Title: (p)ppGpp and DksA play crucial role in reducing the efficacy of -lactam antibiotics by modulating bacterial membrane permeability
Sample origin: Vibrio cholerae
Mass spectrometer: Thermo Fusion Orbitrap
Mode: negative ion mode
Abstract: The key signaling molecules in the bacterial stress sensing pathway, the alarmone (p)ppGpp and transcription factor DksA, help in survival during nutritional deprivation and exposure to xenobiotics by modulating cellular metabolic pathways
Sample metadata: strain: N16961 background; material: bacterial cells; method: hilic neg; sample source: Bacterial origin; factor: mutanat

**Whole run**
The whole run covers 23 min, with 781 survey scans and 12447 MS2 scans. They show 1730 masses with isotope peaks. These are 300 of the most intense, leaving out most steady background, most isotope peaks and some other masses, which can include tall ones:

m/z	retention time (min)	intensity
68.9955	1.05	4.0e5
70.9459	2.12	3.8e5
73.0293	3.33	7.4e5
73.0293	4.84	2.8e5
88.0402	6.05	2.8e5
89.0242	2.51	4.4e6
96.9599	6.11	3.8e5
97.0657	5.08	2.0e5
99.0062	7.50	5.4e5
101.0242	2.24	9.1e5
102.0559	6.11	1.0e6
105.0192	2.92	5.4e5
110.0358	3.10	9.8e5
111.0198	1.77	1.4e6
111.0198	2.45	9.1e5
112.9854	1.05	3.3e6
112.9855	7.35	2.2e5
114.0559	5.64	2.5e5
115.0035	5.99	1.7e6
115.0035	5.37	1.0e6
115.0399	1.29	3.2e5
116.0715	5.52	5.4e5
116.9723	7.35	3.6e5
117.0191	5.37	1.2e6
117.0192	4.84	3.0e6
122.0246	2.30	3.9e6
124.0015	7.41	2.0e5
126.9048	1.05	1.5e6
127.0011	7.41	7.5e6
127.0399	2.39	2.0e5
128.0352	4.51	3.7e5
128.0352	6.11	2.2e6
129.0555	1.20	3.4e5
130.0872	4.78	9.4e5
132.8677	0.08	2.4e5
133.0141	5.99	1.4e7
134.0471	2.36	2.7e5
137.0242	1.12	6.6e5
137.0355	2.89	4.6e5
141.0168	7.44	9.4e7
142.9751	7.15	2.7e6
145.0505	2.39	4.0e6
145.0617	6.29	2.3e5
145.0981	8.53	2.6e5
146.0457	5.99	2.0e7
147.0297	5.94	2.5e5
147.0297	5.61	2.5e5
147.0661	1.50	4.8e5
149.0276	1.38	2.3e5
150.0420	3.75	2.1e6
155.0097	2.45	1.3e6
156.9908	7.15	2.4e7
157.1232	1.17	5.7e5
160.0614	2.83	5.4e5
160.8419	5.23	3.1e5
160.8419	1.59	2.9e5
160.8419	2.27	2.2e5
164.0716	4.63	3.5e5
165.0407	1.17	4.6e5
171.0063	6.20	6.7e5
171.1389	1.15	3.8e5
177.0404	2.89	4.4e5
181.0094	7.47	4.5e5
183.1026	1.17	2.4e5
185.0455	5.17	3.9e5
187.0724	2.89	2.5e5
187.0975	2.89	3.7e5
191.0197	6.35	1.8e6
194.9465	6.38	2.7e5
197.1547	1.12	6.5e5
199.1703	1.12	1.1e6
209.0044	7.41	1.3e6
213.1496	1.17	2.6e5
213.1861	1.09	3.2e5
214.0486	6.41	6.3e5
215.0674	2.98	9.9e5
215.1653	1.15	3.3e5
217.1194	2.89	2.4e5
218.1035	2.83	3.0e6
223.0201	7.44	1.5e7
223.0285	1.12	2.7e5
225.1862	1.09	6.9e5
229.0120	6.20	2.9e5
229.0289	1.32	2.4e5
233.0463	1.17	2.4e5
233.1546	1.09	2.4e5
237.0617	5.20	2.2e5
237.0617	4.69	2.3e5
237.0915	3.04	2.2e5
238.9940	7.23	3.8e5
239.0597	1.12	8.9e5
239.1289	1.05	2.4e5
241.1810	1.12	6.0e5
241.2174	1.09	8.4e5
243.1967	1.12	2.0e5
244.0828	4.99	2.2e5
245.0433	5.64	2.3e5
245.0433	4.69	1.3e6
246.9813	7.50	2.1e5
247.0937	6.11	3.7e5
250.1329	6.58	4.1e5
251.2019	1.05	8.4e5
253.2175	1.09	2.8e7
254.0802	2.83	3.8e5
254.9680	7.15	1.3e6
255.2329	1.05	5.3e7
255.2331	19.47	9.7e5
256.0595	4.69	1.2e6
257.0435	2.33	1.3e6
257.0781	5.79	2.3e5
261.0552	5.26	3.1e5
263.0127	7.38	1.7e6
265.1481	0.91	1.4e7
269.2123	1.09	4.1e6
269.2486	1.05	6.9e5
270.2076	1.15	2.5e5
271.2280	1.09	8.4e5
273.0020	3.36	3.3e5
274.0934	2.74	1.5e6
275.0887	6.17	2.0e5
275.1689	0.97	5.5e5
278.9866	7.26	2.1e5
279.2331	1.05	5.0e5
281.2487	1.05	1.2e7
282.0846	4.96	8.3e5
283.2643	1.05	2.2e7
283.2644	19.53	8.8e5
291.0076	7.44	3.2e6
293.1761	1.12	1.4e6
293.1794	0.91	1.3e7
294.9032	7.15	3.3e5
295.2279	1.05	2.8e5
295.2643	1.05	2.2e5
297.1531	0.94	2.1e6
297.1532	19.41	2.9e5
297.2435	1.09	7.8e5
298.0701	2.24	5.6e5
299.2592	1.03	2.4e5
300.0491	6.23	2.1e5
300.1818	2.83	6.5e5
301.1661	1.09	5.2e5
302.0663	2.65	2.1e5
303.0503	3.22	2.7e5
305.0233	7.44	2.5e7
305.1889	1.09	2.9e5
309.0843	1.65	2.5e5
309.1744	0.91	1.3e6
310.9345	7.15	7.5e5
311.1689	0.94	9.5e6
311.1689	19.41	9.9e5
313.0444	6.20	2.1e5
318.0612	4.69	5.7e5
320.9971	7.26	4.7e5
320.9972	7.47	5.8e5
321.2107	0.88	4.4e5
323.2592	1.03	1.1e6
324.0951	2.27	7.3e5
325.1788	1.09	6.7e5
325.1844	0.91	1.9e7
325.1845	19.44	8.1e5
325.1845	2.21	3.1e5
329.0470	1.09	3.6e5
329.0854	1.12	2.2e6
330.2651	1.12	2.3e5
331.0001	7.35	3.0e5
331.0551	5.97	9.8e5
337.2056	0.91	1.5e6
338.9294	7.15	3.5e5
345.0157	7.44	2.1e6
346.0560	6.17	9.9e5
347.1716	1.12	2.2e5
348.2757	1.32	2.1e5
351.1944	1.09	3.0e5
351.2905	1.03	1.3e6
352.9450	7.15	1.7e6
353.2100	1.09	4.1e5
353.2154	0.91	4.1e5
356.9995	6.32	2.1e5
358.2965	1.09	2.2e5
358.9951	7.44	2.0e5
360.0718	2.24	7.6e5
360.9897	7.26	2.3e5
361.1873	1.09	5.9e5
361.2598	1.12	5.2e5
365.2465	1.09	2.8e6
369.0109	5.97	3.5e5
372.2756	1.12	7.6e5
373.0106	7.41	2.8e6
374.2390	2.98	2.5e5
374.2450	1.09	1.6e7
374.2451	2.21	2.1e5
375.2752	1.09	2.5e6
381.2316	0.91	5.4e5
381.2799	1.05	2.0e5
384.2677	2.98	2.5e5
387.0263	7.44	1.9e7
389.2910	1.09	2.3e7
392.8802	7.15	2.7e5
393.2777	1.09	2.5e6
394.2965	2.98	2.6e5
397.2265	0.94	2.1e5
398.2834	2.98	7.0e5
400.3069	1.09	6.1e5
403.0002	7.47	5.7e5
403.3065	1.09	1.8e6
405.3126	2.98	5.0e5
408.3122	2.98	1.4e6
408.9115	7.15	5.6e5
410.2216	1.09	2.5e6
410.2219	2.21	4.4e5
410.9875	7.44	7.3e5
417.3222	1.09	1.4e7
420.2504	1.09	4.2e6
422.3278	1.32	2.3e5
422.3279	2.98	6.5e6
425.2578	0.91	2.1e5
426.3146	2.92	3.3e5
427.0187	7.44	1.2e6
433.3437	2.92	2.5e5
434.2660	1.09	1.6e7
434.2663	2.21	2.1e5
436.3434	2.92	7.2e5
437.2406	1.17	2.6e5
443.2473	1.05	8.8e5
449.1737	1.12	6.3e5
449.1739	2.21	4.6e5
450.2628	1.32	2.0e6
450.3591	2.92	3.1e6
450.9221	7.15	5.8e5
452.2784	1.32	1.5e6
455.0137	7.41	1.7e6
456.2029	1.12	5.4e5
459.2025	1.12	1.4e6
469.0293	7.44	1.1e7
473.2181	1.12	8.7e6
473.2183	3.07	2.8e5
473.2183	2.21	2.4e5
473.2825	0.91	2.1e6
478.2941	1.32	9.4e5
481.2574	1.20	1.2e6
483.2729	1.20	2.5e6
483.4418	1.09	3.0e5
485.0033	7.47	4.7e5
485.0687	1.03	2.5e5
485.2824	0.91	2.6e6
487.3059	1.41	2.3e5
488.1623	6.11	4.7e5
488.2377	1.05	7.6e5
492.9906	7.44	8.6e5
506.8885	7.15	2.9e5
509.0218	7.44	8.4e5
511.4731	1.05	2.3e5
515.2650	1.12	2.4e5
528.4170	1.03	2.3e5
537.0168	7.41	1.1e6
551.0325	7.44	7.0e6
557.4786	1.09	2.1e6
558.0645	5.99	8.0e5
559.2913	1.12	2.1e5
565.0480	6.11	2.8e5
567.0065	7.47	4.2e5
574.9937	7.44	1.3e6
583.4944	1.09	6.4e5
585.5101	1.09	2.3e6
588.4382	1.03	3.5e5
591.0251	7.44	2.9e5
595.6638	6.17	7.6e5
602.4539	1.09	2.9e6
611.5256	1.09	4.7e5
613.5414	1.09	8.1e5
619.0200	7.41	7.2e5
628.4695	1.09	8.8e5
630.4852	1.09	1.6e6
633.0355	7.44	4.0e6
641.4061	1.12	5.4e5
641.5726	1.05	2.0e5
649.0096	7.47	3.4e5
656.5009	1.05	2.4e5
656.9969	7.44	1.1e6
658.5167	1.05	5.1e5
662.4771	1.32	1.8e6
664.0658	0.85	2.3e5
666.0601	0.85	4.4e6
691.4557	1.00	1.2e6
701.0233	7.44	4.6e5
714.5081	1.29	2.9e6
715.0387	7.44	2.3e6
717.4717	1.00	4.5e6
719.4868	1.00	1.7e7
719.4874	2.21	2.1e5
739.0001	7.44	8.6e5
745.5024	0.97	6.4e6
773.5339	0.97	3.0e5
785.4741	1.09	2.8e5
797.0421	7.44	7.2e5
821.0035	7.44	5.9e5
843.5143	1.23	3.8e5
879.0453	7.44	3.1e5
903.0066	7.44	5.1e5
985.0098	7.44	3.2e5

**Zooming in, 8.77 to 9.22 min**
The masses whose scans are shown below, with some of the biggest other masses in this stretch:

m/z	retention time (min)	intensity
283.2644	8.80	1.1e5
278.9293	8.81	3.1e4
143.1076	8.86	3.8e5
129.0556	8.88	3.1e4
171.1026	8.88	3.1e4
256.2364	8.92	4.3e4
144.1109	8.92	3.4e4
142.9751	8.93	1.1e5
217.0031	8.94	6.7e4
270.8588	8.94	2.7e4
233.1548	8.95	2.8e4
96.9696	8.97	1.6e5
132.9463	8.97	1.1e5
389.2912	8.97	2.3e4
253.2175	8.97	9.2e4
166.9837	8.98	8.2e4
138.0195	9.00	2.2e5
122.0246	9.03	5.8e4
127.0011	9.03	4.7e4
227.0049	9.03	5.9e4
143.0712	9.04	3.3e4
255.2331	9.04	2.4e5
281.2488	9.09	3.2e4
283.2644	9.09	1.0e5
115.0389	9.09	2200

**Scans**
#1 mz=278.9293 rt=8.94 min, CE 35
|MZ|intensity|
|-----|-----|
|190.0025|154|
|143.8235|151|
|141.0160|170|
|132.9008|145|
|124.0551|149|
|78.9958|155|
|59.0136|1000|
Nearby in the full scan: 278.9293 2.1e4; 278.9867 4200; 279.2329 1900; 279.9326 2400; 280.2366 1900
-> Likely salt cluster ion: C4H6O8ClNaK-. This scan alone may not settle the call.

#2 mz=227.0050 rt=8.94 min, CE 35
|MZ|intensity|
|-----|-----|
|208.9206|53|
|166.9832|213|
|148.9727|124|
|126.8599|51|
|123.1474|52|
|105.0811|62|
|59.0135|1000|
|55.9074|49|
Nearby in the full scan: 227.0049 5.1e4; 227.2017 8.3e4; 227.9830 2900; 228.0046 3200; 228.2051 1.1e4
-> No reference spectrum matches. No confident formula. The spectrum may be mixed.

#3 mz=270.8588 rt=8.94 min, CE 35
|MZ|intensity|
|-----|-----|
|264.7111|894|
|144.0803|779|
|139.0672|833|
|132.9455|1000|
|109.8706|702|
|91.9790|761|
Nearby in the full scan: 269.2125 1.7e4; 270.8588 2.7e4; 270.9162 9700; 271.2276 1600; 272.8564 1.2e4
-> Likely inorganic or metal-containing ion.

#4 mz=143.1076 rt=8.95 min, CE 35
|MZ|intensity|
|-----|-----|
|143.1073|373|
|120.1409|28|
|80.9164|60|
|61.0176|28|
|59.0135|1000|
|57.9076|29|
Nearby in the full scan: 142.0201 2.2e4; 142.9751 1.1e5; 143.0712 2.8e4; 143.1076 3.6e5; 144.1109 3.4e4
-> C8H15O2-; most likely C8H16O2 as [M-H]-. No structure assigned.
Assigned peaks:
m/z 59.0135 C2H3O2- loss of C6H12
m/z 143.1073 C8H15O2- (precursor)
Possible structures for C8H16O2 [M-H]- (probability):
octanoate, CCCCCCCC(=O)O (0.27)
Hexyl acetate, CCCCCCOC(C)=O (0.06)
something else (0.67)

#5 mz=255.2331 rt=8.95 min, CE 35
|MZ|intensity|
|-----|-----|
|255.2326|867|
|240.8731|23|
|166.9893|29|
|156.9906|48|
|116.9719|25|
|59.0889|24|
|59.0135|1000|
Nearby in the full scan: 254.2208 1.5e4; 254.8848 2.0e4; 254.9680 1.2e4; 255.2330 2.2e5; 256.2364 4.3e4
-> C16H31O2-; most likely C16H32O2 as [M-H]-. No structure assigned.
Assigned peaks:
m/z 59.0135 C2H3O2- loss of C14H28
m/z 255.2326 C16H31O2- (precursor)
Possible structures for C16H32O2 [M-H]- (probability):
Palmitic acid, CCCCCCCCCCCCCCCC(=O)O (0.35)
Tetradecyl acetate, CCCCCCCCCCCCCCOC(C)=O (0.11)
something else (0.54)

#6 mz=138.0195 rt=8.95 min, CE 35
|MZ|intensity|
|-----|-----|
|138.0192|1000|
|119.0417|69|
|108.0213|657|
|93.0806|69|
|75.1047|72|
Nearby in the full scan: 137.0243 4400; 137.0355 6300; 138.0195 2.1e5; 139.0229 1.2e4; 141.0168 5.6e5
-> C6H4NO3-; most likely C6H5NO3 as [M-H]-. No structure assigned.

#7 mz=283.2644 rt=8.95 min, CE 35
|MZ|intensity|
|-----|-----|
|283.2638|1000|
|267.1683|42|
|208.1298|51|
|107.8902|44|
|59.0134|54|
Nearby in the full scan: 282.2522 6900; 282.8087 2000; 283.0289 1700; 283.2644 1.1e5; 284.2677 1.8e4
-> C18H35O2-; most likely C18H36O2 as [M-H]-. No structure assigned.

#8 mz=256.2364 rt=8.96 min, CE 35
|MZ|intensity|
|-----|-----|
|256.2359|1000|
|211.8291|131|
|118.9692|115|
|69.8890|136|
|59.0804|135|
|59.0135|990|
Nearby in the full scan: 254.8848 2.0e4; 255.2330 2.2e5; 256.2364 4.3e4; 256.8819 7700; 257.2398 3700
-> C16H31O2-; most likely C16H32O2 as [M-H]-. No structure assigned. The selected precursor is its M+1 isotope peak.

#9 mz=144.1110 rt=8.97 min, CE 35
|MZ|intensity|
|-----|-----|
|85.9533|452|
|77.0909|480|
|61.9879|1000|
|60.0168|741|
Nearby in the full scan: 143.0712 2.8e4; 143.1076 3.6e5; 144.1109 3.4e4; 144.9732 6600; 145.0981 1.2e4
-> Ion formula probably C8H15O2-. The selected precursor is its M+1 isotope peak.

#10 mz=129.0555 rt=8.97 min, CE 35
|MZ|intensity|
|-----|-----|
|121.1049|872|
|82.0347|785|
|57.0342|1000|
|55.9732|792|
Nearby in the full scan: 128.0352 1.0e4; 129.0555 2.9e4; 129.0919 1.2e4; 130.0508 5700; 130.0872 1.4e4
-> Ion formula probably C6H9O3-. This scan alone may not settle the call. Some main peaks are unassigned, so the spectrum may be mixed.

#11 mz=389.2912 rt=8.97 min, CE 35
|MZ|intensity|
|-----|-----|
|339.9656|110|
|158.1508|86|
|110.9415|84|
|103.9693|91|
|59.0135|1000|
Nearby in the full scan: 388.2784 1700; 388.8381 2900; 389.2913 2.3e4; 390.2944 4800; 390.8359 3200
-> The ion is C21H41O6-.
Assigned peaks:
m/z 59.0135 C2H3O2-

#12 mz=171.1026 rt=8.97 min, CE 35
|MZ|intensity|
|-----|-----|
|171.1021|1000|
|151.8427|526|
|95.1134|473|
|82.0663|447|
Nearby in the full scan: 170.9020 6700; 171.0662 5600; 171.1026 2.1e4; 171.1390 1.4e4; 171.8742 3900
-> Ion formula probably C9H15O3-. This scan alone may not settle the call. Some main peaks are unassigned, so the spectrum may be mixed. The spectrum may be mixed.

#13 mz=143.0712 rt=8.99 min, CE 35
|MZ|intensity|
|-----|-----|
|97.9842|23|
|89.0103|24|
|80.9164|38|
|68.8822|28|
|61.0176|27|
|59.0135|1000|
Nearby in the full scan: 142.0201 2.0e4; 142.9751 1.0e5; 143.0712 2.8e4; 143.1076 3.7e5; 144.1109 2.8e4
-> C7H11O3-; most likely C7H12O3 as [M-H]-. No structure assigned. The spectrum may be mixed.
Assigned peaks:
m/z 59.0135 C2H3O2- loss of C5H8O

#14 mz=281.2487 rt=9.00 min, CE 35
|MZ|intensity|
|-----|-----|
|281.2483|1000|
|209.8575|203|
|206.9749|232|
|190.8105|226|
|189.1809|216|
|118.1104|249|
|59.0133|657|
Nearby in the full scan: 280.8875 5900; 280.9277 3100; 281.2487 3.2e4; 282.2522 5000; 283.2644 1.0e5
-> Ion formula probably C18H33O2-.

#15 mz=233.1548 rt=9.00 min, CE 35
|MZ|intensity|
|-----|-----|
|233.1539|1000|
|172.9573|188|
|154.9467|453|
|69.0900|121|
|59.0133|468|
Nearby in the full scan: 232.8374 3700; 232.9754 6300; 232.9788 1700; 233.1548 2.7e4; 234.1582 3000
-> Ion formula probably C15H21O2-. This scan alone may not settle the call.

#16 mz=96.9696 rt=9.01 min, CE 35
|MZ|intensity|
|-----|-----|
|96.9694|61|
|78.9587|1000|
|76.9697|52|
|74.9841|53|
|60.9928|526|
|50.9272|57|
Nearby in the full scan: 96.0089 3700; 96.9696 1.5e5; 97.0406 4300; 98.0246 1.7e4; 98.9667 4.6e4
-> CH2ClO3-; most likely CH3ClO3 as [M-H]-. No structure assigned. This scan alone may not settle the call.
Assigned peaks:
m/z 60.9928 CHO3- loss of HCl
m/z 78.9587 CClO2- loss of H2O
m/z 96.9694 CH2ClO3- (precursor)
Possible structures (probability):
chloromethanetriol, OC(O)(O)Cl as [M-H]- (0.34)
Carbonic acid, O=C(O)O as [M+Cl]- (0.07)
something else (0.59)

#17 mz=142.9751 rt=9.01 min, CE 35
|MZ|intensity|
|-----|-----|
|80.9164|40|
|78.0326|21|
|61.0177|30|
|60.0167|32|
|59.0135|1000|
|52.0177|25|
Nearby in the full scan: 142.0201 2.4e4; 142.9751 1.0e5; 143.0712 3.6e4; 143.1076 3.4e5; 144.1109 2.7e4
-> Ion formula probably C2H4ClO5-. Another ion of the same compound would help confirm this. The spectrum may be mixed.

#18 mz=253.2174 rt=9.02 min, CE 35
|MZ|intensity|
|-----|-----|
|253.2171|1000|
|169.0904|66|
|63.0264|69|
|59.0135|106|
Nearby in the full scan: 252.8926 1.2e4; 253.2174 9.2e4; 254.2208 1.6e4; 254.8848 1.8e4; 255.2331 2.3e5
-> Ion formula probably C16H29O2-.

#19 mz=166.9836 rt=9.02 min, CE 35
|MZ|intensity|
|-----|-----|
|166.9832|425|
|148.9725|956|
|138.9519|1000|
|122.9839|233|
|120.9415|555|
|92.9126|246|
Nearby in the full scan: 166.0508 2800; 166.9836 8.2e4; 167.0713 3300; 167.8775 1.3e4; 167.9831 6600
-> Likely inorganic or metal-containing ion.

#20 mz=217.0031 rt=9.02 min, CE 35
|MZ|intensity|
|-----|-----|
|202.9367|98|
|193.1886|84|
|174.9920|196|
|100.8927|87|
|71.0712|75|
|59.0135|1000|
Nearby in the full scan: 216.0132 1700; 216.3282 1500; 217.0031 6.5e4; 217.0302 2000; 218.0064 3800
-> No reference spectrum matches. No confident formula. Precursor loses C2H2O to 174.9920.

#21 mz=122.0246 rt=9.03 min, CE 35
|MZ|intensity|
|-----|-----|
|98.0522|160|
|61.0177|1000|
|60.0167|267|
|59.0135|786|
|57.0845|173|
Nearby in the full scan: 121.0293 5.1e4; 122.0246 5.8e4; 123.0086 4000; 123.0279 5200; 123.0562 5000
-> Ion formula probably C6H4NO2-. This scan alone may not settle the call.

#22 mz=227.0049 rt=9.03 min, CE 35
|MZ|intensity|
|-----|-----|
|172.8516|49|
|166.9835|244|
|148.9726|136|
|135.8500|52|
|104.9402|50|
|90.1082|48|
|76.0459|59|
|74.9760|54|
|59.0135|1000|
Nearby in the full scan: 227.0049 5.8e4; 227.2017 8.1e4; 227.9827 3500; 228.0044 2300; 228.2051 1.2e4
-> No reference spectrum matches. Tentative formulas, best first: C6H11O5S2- 0.14. The spectrum may be mixed.

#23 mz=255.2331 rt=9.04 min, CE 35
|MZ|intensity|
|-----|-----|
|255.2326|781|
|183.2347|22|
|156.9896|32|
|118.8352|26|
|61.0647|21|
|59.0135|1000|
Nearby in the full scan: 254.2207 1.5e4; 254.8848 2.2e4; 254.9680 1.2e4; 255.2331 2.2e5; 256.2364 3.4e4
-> C16H31O2-; most likely C16H32O2 as [M-H]-. No structure assigned.
Assigned peaks:
m/z 59.0135 C2H3O2- loss of C14H28
m/z 255.2326 C16H31O2- (precursor)
Possible structures for C16H32O2 [M-H]- (probability):
Tetradecyl acetate, CCCCCCCCCCCCCCOC(C)=O (0.25)
tetradecan-2-yl acetate, CCCCCCCCCCCCC(C)OC(C)=O (0.04)
something else (0.71)

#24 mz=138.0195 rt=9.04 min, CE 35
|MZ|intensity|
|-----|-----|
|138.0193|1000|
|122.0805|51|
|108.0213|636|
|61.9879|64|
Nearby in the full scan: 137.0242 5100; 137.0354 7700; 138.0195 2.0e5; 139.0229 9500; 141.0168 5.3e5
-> Ion formula probably C6H4NO3-.

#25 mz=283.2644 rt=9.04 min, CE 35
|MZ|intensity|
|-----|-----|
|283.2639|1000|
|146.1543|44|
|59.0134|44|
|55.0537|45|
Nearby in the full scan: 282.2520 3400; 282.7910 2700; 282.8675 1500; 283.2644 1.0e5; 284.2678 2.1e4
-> Ion formula probably C18H35O2-.

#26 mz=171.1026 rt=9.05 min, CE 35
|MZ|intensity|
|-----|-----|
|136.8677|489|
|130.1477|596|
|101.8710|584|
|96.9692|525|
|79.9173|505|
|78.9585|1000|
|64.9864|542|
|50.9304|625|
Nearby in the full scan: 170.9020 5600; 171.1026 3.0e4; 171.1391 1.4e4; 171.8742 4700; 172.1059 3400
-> Ion formula probably C9H15O3-. This scan alone may not settle the call. Some main peaks are unassigned, so the spectrum may be mixed.

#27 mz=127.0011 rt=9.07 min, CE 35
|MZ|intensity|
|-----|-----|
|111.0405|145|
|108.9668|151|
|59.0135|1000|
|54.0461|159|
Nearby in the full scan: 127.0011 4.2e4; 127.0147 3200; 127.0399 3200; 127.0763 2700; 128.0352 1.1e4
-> C3H4NaO4-; most likely C3H6O4 as [M+Na-2H]-. No structure assigned. Another ion of the same compound would help confirm this.
Assigned peaks:
m/z 59.0135 C2H3O2- loss of CHNaO2

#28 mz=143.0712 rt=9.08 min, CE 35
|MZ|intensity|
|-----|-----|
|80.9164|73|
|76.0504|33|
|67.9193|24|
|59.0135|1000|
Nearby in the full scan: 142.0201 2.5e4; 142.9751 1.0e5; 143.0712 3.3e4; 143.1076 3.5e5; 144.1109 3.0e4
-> C7H11O3-; most likely C7H12O3 as [M-H]-. No structure assigned. The spectrum may be mixed.
Assigned peaks:
m/z 59.0135 C2H3O2- loss of C5H8O

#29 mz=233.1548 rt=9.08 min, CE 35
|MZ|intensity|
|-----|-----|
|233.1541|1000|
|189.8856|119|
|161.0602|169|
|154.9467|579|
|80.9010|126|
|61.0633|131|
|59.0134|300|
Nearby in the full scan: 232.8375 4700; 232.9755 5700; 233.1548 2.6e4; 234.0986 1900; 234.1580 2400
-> The ion is C15H21O2-. This scan alone may not settle the call.

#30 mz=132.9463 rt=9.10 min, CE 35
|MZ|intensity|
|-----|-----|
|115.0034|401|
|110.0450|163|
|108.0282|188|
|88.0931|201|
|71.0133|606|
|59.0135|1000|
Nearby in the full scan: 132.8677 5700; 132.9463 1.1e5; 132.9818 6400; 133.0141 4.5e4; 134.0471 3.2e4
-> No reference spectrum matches. No confident formula.

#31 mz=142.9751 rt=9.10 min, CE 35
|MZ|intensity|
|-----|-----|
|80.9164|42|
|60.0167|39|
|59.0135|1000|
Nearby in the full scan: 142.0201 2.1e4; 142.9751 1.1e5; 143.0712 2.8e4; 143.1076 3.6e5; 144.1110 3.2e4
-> Ion formula probably C2H4ClO5-. Another ion of the same compound would help confirm this. The spectrum may be mixed.

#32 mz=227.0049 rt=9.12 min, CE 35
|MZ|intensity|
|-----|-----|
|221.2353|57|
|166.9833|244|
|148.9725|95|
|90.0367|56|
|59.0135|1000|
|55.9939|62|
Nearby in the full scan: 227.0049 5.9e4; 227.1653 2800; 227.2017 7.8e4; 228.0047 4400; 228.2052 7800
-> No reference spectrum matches. Tentative formulas, best first: C6H11O5S2- 0.42. The spectrum may be mixed.

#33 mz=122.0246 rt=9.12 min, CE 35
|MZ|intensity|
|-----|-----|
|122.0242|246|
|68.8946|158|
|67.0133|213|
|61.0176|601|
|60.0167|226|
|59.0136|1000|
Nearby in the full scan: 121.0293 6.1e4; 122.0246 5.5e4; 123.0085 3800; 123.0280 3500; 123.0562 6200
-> Ion formula probably C6H4NO2-. This scan alone may not settle the call.

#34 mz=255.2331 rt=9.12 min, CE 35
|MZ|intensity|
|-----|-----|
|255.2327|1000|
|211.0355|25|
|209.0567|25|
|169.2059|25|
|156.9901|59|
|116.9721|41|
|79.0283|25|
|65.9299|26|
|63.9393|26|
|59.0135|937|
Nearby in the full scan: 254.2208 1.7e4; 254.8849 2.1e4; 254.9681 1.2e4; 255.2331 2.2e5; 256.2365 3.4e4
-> C16H31O2-; most likely C16H32O2 as [M-H]-. No structure assigned. This scan alone may not settle the call.
Assigned peaks:
m/z 59.0135 C2H3O2- loss of C14H28
m/z 255.2327 C16H31O2- (precursor)
Possible structures for C16H32O2 [M-H]- (probability):
Tetradecyl acetate, CCCCCCCCCCCCCCOC(C)=O (0.22)
tetradecan-2-yl acetate, CCCCCCCCCCCCC(C)OC(C)=O (0.05)
tetradecan-6-yl acetate, CCCCCCCCC(CCCCC)OC(C)=O (0.03)
tetradecan-7-yl acetate, CCCCCCCC(CCCCCC)OC(C)=O (0.03)
something else (0.67)

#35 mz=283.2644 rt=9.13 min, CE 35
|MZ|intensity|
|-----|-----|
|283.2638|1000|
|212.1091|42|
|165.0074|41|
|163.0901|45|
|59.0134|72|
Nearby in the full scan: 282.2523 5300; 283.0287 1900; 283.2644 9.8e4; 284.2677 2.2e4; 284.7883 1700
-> C18H35O2-; most likely C18H36O2 as [M-H]-. No structure assigned.

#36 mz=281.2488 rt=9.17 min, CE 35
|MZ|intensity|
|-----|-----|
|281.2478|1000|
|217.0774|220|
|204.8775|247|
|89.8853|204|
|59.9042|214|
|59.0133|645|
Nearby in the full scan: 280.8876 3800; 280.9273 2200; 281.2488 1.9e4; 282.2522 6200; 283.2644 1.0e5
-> Ion formula probably C18H33O2-.

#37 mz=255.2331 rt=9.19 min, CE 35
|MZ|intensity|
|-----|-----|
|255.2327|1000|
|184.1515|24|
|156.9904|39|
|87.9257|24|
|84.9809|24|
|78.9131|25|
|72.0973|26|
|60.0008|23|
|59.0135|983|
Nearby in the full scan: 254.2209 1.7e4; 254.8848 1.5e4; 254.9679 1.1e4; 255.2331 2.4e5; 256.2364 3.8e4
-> C16H31O2-; most likely C16H32O2 as [M-H]-. No structure assigned.
Assigned peaks:
m/z 59.0135 C2H3O2- loss of C14H28
m/z 255.2327 C16H31O2- (precursor)
Possible structures for C16H32O2 [M-H]- (probability):
Tetradecyl acetate, CCCCCCCCCCCCCCOC(C)=O (0.13)
tetradecan-2-yl acetate, CCCCCCCCCCCCC(C)OC(C)=O (0.03)
tetradecan-6-yl acetate, CCCCCCCCC(CCCCC)OC(C)=O (0.03)
something else (0.81)

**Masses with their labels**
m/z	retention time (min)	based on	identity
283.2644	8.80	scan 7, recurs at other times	probably C18H36O2 [M-H]- (perhaps background, or a peak's tail)
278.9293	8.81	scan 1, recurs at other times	probably a salt cluster ion (perhaps background, or a peak's tail)
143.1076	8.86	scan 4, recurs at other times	probably C8H16O2 [M-H]- (perhaps background, or a peak's tail)
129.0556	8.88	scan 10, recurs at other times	tentatively C6H9O3- (the spectrum may be mixed) (perhaps background, or a peak's tail)
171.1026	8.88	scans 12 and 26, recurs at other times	tentatively C9H15O3- (the spectrum may be mixed) (perhaps background, or a peak's tail)
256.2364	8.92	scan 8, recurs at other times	perhaps an isotope peak of C16H31O2- (perhaps background, or a peak's tail)
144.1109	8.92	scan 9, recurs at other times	perhaps an isotope peak of C8H15O2- (perhaps background, or a peak's tail)
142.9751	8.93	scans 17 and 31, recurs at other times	tentatively C2H4ClO5- (the spectrum may be mixed) (perhaps background, or a peak's tail)
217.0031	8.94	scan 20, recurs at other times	not assigned (perhaps background, or a peak's tail)
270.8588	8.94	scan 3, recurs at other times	probably an inorganic or metal-containing ion (perhaps background, or a peak's tail)
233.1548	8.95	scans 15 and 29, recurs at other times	tentatively C15H21O2- (perhaps background, or a peak's tail)
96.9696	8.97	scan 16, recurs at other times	probably CH3ClO3 [M-H]- (perhaps background, or a peak's tail)
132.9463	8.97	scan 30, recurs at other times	not assigned (perhaps background, or a peak's tail)
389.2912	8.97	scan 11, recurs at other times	C21H41O6- (perhaps background, or a peak's tail)
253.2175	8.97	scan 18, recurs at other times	tentatively C16H29O2- (perhaps background, or a peak's tail)
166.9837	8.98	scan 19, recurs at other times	probably an inorganic or metal-containing ion (perhaps background, or a peak's tail)
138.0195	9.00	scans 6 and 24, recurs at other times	probably C6H5NO3 [M-H]- (perhaps background, or a peak's tail)
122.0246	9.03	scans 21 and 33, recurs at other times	tentatively C6H4NO2- (perhaps background, or a peak's tail)
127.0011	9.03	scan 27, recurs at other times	probably C3H6O4 [M+Na-2H]- (perhaps background, or a peak's tail)
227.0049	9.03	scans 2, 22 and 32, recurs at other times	not assigned (perhaps background, or a peak's tail)
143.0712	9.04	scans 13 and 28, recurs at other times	probably C7H12O3 [M-H]- (the spectrum may be mixed) (perhaps background, or a peak's tail)
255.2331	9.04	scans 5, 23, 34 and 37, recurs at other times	probably C16H32O2 [M-H]- (perhaps background, or a peak's tail)
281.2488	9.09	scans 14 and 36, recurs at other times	tentatively C18H33O2- (perhaps background, or a peak's tail)
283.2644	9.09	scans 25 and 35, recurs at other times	probably C18H36O2 [M-H]- (perhaps background, or a peak's tail)
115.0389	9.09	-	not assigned